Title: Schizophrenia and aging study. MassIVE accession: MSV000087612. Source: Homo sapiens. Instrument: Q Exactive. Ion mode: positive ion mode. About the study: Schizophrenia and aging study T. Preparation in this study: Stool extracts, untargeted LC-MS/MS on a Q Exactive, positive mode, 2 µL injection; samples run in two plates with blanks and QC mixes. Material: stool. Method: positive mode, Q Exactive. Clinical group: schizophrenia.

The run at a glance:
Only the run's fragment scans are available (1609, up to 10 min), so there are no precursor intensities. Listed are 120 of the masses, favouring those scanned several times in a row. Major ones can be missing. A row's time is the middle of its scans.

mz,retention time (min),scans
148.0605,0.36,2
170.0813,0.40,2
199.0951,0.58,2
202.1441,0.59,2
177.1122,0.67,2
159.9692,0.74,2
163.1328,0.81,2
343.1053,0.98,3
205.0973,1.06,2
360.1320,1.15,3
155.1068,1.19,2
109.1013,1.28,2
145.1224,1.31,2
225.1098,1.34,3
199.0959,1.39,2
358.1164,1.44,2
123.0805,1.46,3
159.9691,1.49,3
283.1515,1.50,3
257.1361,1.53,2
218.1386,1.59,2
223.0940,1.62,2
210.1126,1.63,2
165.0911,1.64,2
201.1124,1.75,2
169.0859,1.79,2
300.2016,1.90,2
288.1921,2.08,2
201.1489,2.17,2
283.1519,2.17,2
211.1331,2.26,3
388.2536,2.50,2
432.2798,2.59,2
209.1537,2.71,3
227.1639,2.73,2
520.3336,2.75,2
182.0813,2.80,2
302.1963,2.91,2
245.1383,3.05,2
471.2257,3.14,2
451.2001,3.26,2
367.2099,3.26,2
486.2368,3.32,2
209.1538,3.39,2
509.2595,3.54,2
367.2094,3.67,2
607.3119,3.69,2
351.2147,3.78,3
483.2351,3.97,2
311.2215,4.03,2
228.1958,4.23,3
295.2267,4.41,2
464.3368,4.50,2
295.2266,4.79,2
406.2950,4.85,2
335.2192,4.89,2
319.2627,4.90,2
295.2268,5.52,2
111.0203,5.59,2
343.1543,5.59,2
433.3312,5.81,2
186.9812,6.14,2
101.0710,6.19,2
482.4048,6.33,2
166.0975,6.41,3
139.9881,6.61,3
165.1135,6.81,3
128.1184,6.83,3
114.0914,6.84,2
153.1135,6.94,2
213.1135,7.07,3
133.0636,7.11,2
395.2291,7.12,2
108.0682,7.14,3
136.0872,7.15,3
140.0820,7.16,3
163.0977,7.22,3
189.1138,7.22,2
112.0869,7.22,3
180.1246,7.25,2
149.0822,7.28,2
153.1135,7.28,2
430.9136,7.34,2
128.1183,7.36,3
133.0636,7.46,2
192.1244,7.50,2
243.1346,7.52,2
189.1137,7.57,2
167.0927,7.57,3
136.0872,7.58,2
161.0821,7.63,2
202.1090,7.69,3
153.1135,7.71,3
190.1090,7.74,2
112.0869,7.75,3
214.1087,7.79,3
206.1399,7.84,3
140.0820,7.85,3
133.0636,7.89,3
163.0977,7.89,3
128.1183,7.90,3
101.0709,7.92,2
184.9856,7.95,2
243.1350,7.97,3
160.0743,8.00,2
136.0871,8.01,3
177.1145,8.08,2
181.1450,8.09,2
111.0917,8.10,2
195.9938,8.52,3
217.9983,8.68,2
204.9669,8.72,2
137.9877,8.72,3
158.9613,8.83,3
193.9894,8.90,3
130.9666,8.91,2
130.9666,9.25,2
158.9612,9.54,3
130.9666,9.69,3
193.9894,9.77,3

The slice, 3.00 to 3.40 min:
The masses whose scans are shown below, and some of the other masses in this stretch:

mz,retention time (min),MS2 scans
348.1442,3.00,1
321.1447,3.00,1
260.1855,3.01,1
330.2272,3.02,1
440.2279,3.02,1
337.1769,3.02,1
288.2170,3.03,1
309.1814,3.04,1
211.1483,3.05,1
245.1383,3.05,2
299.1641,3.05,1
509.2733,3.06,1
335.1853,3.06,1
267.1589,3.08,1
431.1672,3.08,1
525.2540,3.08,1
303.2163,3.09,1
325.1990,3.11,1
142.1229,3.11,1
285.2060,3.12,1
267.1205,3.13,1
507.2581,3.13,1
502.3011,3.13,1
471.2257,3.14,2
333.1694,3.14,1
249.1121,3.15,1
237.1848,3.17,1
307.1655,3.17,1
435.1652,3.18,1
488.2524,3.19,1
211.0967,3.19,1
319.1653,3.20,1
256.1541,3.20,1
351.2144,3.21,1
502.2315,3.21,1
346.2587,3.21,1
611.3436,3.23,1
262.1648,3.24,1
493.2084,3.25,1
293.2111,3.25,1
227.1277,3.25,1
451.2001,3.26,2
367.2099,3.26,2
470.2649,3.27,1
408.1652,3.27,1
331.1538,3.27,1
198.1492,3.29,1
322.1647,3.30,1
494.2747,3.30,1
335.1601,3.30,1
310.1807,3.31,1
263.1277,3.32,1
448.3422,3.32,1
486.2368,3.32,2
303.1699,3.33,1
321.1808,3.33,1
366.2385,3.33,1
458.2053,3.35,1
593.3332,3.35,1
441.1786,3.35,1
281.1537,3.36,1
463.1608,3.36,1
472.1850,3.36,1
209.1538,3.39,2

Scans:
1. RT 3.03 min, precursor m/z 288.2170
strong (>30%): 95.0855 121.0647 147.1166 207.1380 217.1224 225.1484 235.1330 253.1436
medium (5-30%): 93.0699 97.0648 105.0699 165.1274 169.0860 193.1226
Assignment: Ion C15H30NO4+, likely [M+NH4]+ of C15H26O4; structure open.
Peak assignments:
  93.0699 C7H9+
  95.0855 C7H11+
  97.0648 C6H9O+
  105.0699 C8H9+
  121.0647 C8H9O+
  147.1166 C11H15+
  193.1226 C12H17O2+
  207.1380 C13H19O2+
  225.1484 C13H21O3+

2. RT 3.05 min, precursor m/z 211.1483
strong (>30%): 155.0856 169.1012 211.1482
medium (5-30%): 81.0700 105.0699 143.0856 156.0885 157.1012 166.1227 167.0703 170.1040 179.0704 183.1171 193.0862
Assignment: Ion formula probably C16H19+.
Peak assignments:
  81.0700 C6H9+
  105.0699 C8H9+
  143.0856 C11H11+ loss of C5H8
  155.0856 C12H11+ loss of C4H8
  157.1012 C12H13+ loss of C4H6
  169.1012 C13H13+ loss of C3H6
  183.1171 C14H15+ loss of C2H4
  211.1482 C16H19+ (precursor)

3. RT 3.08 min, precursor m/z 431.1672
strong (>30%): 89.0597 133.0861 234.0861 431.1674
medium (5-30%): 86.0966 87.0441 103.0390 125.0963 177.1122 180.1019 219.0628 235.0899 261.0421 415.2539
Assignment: Fragments with one fitting formula: 133.0861 C6H13O3+, 125.0963 C8H13O+, 103.0390 C4H7O3+, 89.0597 C4H9O2+, 87.0441 C4H7O2+, 86.0966 C5H12N+. Often a marker: 133.0861 (polyethylene glycol unit), 89.0597 (polyethylene glycol unit); isomers are possible.

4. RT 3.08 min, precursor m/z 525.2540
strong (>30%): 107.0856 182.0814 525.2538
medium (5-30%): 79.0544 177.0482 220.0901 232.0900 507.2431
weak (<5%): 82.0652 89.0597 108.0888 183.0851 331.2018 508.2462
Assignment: Ion formula probably C28H37N4O4S+. A better scan would help confirm this.
Peak assignments:
  79.0544 C6H7+
  82.0652 C5H8N+
  107.0856 C8H11+
  177.0482 C9H9N2S+
  182.0814 C9H12NO3+
  220.0901 C11H14N3S+
  232.0900 C12H14N3S+
  331.2018 C19H27N2O3+
  507.2431 C28H35N4O3S+ loss of H2O
  525.2538 C28H37N4O4S+ (precursor)

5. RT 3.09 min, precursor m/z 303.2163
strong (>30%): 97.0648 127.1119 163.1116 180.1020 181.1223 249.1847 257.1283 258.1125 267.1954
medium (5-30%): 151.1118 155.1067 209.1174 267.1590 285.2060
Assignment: Ion C16H31O5+, likely [M+H]+ of C16H30O5; structure open.
Peak assignments:
  97.0648 C6H9O+
  127.1119 C8H15O+
  151.1118 C10H15O+
  155.1067 C9H15O2+
  163.1116 C11H15O+
  249.1847 C16H25O2+ loss of 3 H2O
  267.1954 C16H27O3+ loss of 2 H2O
  285.2060 C16H29O4+ loss of H2O

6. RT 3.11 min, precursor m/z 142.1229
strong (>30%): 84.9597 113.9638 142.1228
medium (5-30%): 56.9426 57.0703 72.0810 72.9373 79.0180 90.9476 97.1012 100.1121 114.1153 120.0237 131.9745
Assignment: Ion formula probably C8H16NO+. The call may need more than this one scan. Much of the strong signal is not assigned to this ion.

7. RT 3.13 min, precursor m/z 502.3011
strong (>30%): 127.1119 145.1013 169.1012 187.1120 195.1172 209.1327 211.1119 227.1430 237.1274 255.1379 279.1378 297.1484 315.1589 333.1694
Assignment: Ion C25H44NO9+, likely [M+NH4]+ of C25H40O9; structure open.
Peak assignments:
  127.1119 C8H15O+
  145.1013 C11H13+
  169.1012 C13H13+
  187.1120 C13H15O+
  195.1172 C15H15+
  209.1327 C16H17+
  211.1119 C15H15O+
  227.1430 C16H19O+
  237.1274 C17H17O+
  255.1379 C17H19O2+

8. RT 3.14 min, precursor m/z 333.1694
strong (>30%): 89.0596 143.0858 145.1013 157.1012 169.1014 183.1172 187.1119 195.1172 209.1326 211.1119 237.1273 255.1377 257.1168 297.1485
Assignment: Composition C19H25O5+; not identified further.
Peak assignments:
  143.0858 C11H11+
  145.1013 C11H13+
  157.1012 C12H13+
  169.1014 C13H13+
  183.1172 C14H15+
  187.1119 C13H15O+
  195.1172 C15H15+
  209.1326 C16H17+
  211.1119 C15H15O+
  237.1273 C17H17O+
  255.1377 C17H19O2+ loss of C2H6O3
  257.1168 C16H17O3+ loss of C3H8O2
  297.1485 C19H21O3+ loss of 2 H2O

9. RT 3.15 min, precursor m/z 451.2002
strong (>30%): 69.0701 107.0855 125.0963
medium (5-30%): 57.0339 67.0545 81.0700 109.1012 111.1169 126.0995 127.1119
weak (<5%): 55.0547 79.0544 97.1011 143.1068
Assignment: Fragments with one fitting formula: 127.1119 C8H15O+, 125.0963 C8H13O+, 111.1169 C8H15+, 109.1012 C8H13+, 107.0855 C8H11+, 81.0700 C6H9+, 69.0701 C5H9+, 67.0545 C5H7+, 57.0339 C3H5O+. Ranked ion formulas (unconfirmed): C20H37O7P2+ 0.36.

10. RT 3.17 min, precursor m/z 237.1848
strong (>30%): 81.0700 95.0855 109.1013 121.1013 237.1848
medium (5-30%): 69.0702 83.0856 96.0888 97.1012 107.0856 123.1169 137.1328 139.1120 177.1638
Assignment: Ion C15H25O2+, likely [M+H]+ of C15H24O2; structure open.
Peak assignments:
  69.0702 C5H9+
  81.0700 C6H9+
  83.0856 C6H11+
  95.0855 C7H11+
  97.1012 C7H13+
  107.0856 C8H11+
  109.1013 C8H13+
  121.1013 C9H13+
  123.1169 C9H15+
  137.1328 C10H17+
  139.1120 C9H15O+ loss of C6H10O
  177.1638 C13H21+ loss of C2H4O2
  237.1848 C15H25O2+ (precursor)

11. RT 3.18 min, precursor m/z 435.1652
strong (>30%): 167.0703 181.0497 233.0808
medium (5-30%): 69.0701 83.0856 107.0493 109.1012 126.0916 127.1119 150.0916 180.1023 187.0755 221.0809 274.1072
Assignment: Ion C22H27O9+, likely [M+H]+ of C22H26O9; structure open. Likely class: Furanoid lignans.
Ranked candidates for C22H26O9 [M+H]+:
  Ciwujiatone, COc1cc(C(=O)C2COC(c3cc(OC)c(O)c(OC)c3)C2CO)cc(OC)c1O, p=49%
  not listed, p=51%
Peak assignments:
  69.0701 C5H9+
  83.0856 C6H11+
  107.0493 C7H7O+
  109.1012 C8H13+
  127.1119 C8H15O+
  167.0703 C9H11O3+
  181.0497 C9H9O4+
  187.0755 C12H11O2+
  221.0809 C12H13O4+
  233.0808 C13H13O4+

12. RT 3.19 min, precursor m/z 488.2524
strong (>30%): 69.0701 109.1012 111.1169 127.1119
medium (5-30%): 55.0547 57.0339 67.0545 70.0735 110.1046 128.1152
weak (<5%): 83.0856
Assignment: Ion formula probably C20H42NO10S+. This ion alone may not settle the call.
Peak assignments:
  55.0547 C4H7+
  57.0339 C3H5O+
  67.0545 C5H7+
  69.0701 C5H9+
  83.0856 C6H11+
  109.1012 C8H13+
  111.1169 C8H15+
  127.1119 C8H15O+

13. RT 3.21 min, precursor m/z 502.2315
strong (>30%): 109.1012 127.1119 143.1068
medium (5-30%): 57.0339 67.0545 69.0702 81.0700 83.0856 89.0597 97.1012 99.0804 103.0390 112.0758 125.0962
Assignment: Fragments with one fitting formula: 143.1068 C8H15O2+, 127.1119 C8H15O+, 125.0962 C8H13O+, 112.0758 C6H10NO+, 109.1012 C8H13+, 103.0390 C4H7O3+, 99.0804 C6H11O+, 97.1012 C7H13+, 89.0597 C4H9O2+, 83.0856 C6H11+, 81.0700 C6H9+, 69.0702 C5H9+, 67.0545 C5H7+, 57.0339 C3H5O+. Often a marker: 89.0597 (polyethylene glycol unit); isomers are possible. Ranked ion formulas (unconfirmed): C20H40NO11S+ 0.24.

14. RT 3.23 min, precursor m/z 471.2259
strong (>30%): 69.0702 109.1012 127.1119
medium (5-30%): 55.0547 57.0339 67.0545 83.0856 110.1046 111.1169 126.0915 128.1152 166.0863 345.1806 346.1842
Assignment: Ion formula probably C20H39O10S+. This ion alone may not settle the call.
Peak assignments:
  55.0547 C4H7+
  57.0339 C3H5O+
  67.0545 C5H7+
  69.0702 C5H9+
  83.0856 C6H11+
  109.1012 C8H13+
  111.1169 C8H15+
  127.1119 C8H15O+

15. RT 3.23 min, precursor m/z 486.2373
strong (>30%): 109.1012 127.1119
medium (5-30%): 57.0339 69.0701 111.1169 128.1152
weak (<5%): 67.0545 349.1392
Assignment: Fragments with one fitting formula: 127.1119 C8H15O+, 111.1169 C8H15+, 109.1012 C8H13+, 69.0701 C5H9+, 57.0339 C3H5O+.

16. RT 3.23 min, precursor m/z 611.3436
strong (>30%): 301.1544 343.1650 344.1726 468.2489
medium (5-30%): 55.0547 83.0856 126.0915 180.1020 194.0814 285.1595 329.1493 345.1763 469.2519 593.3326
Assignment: Ion C33H47N4O7+, likely [M+H]+ of C33H46N4O7; structure open. Likely class: Tetrapyrroles and derivatives.
Peak assignments:
  55.0547 C4H7+
  83.0856 C6H11+
  126.0915 C7H12NO+
  180.1020 C10H14NO2+
  194.0814 C10H12NO3+
  285.1595 C17H21N2O2+
  301.1544 C17H21N2O3+
  329.1493 C18H21N2O4+
  343.1650 C19H23N2O4+
  344.1726 C19H24N2O4+•
  468.2489 C26H34N3O5+
  593.3326 C33H45N4O6+ loss of H2O

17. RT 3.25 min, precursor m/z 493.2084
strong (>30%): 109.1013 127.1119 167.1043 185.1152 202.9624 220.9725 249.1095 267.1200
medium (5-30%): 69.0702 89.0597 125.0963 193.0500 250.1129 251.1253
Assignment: Ion formula probably C20H38NaO10S+.
Peak assignments:
  69.0702 C5H9+
  89.0597 C4H9O2+
  109.1013 C8H13+
  125.0963 C8H13O+
  127.1119 C8H15O+
  167.1043 C8H16NaO2+
  185.1152 C8H18NaO3+
  193.0500 C10H9O4+
  202.9624 C4H4NaO6S+
  220.9725 C4H6NaO7S+
  251.1253 C12H20NaO4+

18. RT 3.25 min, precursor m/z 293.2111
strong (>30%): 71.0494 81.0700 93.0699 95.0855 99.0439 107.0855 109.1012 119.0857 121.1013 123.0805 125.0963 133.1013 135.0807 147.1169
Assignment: Composition C18H29O3+; not identified further.
Peak assignments:
  71.0494 C4H7O+
  81.0700 C6H9+
  93.0699 C7H9+
  95.0855 C7H11+
  99.0439 C5H7O2+
  107.0855 C8H11+
  109.1012 C8H13+
  119.0857 C9H11+
  121.1013 C9H13+
  123.0805 C8H11O+
  125.0963 C8H13O+
  133.1013 C10H13+
  135.0807 C9H11O+
  147.1169 C11H15+

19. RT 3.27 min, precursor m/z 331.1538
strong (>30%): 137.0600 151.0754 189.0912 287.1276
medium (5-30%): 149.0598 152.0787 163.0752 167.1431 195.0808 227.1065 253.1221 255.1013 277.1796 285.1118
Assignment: Composition C19H23O5+; not identified further.
Peak assignments:
  137.0600 C8H9O2+
  149.0598 C9H9O2+
  151.0754 C9H11O2+
  163.0752 C10H11O2+
  167.1431 C11H19O+
  189.0912 C12H13O2+
  195.0808 C14H11O+
  227.1065 C15H15O2+
  253.1221 C17H17O2+ loss of C2H6O3
  255.1013 C16H15O3+ loss of C3H8O2
  285.1118 C17H17O4+ loss of C2H6O
  287.1276 C17H19O4+ loss of C2H4O

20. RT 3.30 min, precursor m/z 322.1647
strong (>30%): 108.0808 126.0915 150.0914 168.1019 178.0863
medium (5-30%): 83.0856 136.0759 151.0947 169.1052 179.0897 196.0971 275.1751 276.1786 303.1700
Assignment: Ion formula probably C17H24NO5+.
Peak assignments:
  83.0856 C6H11+
  108.0808 C7H10N+
  126.0915 C7H12NO+
  136.0759 C8H10NO+
  150.0914 C9H12NO+
  168.1019 C9H14NO2+
  178.0863 C10H12NO2+
  196.0971 C10H14NO3+

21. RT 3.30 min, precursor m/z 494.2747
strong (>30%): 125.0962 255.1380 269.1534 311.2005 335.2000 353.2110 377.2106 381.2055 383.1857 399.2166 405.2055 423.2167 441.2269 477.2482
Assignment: Ion formula probably C26H40NO8+.
Peak assignments:
  125.0962 C8H13O+
  255.1380 C17H19O2+
  269.1534 C18H21O2+
  311.2005 C21H27O2+
  335.2000 C23H27O2+
  353.2110 C23H29O3+
  377.2106 C25H29O3+
  381.2055 C24H29O4+
  383.1857 C23H27O5+
  399.2166 C24H31O5+
  405.2055 C26H29O4+
  423.2167 C26H31O5+
  441.2269 C26H33O6+ loss of 2 H2O + NH3
  477.2482 C26H37O8+ loss of NH3

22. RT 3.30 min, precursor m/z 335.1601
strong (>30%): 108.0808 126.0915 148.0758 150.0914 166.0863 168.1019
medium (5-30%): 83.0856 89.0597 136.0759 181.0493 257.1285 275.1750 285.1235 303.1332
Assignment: Ion C17H23N2O5+, likely [M+H]+ of C17H22N2O5; structure open. A better scan would help confirm this.
Peak assignments:
  83.0856 C6H11+
  108.0808 C7H10N+
  126.0915 C7H12NO+
  136.0759 C8H10NO+
  148.0758 C9H10NO+
  150.0914 C9H12NO+
  166.0863 C9H12NO2+
  168.1019 C9H14NO2+
  181.0493 C9H9O4+
  257.1285 C15H17N2O2+ loss of C2H6O3
  285.1235 C16H17N2O3+
  303.1332 C16H19N2O4+ loss of CH4O

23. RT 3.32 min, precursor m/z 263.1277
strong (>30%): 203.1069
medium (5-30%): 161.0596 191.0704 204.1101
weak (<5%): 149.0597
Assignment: Composition C15H19O4+; not identified further.
Peak assignments:
  149.0597 C9H9O2+
  161.0596 C10H9O2+
  191.0704 C11H11O3+ loss of C4H8O
  203.1069 C13H15O2+ loss of C2H4O2

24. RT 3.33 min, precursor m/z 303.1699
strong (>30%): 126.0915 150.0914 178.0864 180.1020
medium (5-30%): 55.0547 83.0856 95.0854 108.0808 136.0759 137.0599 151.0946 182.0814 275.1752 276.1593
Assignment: Composition C17H23N2O3+; not identified further.
Peak assignments:
  55.0547 C4H7+
  83.0856 C6H11+
  95.0854 C7H11+
  108.0808 C7H10N+
  126.0915 C7H12NO+
  136.0759 C8H10NO+
  137.0599 C8H9O2+
  150.0914 C9H12NO+
  178.0864 C10H12NO2+
  180.1020 C10H14NO2+
  182.0814 C9H12NO3+
  275.1752 C16H23N2O2+ loss of CO
  276.1593 C16H22NO3+ loss of HCN

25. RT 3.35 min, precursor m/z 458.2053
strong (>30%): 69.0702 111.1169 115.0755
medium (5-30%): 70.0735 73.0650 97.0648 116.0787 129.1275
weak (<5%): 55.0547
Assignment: Fragments with one fitting formula: 129.1275 C8H17O+, 115.0755 C6H11O2+, 111.1169 C8H15+, 97.0648 C6H9O+, 73.0650 C4H9O+, 69.0702 C5H9+. Ranked ion formulas (unconfirmed): C18H36NO10S+ 0.19.

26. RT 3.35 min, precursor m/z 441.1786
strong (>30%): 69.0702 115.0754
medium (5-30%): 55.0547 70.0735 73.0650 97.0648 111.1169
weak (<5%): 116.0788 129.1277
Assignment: Fragments with one fitting formula: 115.0754 C6H11O2+, 111.1169 C8H15+, 97.0648 C6H9O+, 73.0650 C4H9O+, 69.0702 C5H9+, 55.0547 C4H7+. Ranked ion formulas (unconfirmed): C21H30ClN2O6+ 0.14.

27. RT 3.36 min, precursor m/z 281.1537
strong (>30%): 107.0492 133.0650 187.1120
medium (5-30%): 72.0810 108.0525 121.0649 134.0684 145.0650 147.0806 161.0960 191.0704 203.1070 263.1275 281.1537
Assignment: Composition C19H21O2+; not identified further.
Peak assignments:
  107.0492 C7H7O+
  121.0649 C8H9O+
  133.0650 C9H9O+
  145.0650 C10H9O+
  147.0806 C10H11O+
  161.0960 C11H13O+
  187.1120 C13H15O+ loss of C6H6O
  203.1070 C13H15O2+ loss of C6H6
  281.1537 C19H21O2+ (precursor)

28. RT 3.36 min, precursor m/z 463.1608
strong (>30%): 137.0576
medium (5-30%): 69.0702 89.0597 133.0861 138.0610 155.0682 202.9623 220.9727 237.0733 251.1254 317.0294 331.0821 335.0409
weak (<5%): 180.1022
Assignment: Fragments with one fitting formula: 133.0861 C6H13O3+, 89.0597 C4H9O2+, 69.0702 C5H9+. Ranked ion formulas (unconfirmed): C18H32NaO10S+ 0.12.

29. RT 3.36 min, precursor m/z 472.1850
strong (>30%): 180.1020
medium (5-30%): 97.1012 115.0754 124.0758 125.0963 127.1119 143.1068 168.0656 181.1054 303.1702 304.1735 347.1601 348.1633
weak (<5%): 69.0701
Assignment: Fragments with one fitting formula: 168.0656 C8H10NO3+, 143.1068 C8H15O2+, 127.1119 C8H15O+, 125.0963 C8H13O+, 124.0758 C7H10NO+, 115.0754 C6H11O2+, 97.1012 C7H13+.

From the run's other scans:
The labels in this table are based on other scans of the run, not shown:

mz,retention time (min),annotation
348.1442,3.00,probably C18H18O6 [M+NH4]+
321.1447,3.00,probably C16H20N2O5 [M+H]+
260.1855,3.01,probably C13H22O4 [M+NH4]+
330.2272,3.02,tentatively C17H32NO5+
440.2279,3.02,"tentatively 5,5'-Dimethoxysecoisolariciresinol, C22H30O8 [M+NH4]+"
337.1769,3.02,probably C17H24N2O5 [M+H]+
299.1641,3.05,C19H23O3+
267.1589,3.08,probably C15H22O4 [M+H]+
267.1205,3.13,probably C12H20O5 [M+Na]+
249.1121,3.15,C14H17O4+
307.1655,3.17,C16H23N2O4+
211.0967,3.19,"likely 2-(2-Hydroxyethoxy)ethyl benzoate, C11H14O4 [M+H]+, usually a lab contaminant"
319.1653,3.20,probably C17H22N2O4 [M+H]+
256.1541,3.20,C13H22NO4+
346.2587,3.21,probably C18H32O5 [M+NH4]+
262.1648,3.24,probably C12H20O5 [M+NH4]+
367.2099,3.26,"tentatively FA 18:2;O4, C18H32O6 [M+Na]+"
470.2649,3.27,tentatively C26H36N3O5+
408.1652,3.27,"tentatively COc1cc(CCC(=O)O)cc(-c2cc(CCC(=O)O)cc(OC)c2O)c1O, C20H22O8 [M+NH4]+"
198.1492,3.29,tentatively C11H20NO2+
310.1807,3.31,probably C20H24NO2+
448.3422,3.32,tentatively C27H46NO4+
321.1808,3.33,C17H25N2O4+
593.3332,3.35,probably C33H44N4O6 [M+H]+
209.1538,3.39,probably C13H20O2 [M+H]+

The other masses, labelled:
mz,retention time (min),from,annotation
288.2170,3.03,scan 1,probably C15H26O4 [M+NH4]+
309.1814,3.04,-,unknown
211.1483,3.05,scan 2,tentatively C16H19+
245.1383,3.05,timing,probably [M+H]+ of the molecule that gives 267.1205 (C12H20O5)
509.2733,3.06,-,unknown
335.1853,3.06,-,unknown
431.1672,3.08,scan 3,unknown
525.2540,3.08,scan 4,tentatively C28H37N4O4S+
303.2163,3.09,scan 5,probably C16H30O5 [M+H]+
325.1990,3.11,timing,probably [M+Na]+ of the molecule that gives 303.2163 (C16H30O5)
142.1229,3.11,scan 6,tentatively C8H16NO+ (the spectrum may be mixed)
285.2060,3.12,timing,probably [M+H-H2O]+ of the molecule that gives 303.2163 (C16H30O5)
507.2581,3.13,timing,probably [M+Na]+ of the molecule that gives 502.3011 (C25H40O9)
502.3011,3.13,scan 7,probably C25H40O9 [M+NH4]+
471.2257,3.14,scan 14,tentatively C20H39O10S+
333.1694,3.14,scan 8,C19H25O5+
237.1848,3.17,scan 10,probably C15H24O2 [M+H]+
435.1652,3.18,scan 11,probably C22H26O9 [M+H]+
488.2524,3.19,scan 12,tentatively C20H42NO10S+
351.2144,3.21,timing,probably [M+Na]+ of the molecule that gives 346.2587 (C18H32O5)
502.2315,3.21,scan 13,unknown
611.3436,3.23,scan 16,probably C33H46N4O7 [M+H]+
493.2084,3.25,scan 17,tentatively C20H38NaO10S+
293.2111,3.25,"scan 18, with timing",probably [M+H-2H2O]+ of the molecule that gives 346.2587 (C18H32O5)
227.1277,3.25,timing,probably [M+H-H2O]+ of the molecule that gives 262.1648 (C12H20O5)
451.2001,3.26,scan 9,unknown
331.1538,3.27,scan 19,C19H23O5+
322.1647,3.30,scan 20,tentatively C17H24NO5+
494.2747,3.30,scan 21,tentatively C26H40NO8+
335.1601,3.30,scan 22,probably C17H22N2O5 [M+H]+
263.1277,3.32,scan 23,C15H19O4+
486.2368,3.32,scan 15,unknown
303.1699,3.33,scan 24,C17H23N2O3+
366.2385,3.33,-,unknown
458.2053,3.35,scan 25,unknown
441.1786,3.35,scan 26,unknown
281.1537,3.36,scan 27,C19H21O2+
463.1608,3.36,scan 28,unknown
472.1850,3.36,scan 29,unknown

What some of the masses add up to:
- At 3.09 min, 3 masses probably come from one molecule, C16H30O5: 303.2163 [M+H]+, 325.1990 [M+Na]+ and 285.2060 [M+H-H2O]+.
- At 3.13 min, 2 masses probably come from one molecule, C12H20O5: 267.1205 [M+Na]+ and 245.1383 [M+H]+.
- At 3.13 min, 2 masses probably come from one molecule, C25H40O9: 502.3011 [M+NH4]+ and 507.2581 [M+Na]+.
- At 3.21 min, 3 masses probably come from one molecule, C18H32O5: 346.2587 [M+NH4]+, 351.2144 [M+Na]+ and 293.2111 [M+H-2H2O]+.
- At 3.24 min, 2 masses probably come from one molecule, C12H20O5: 262.1648 [M+NH4]+ and 227.1277 [M+H-H2O]+.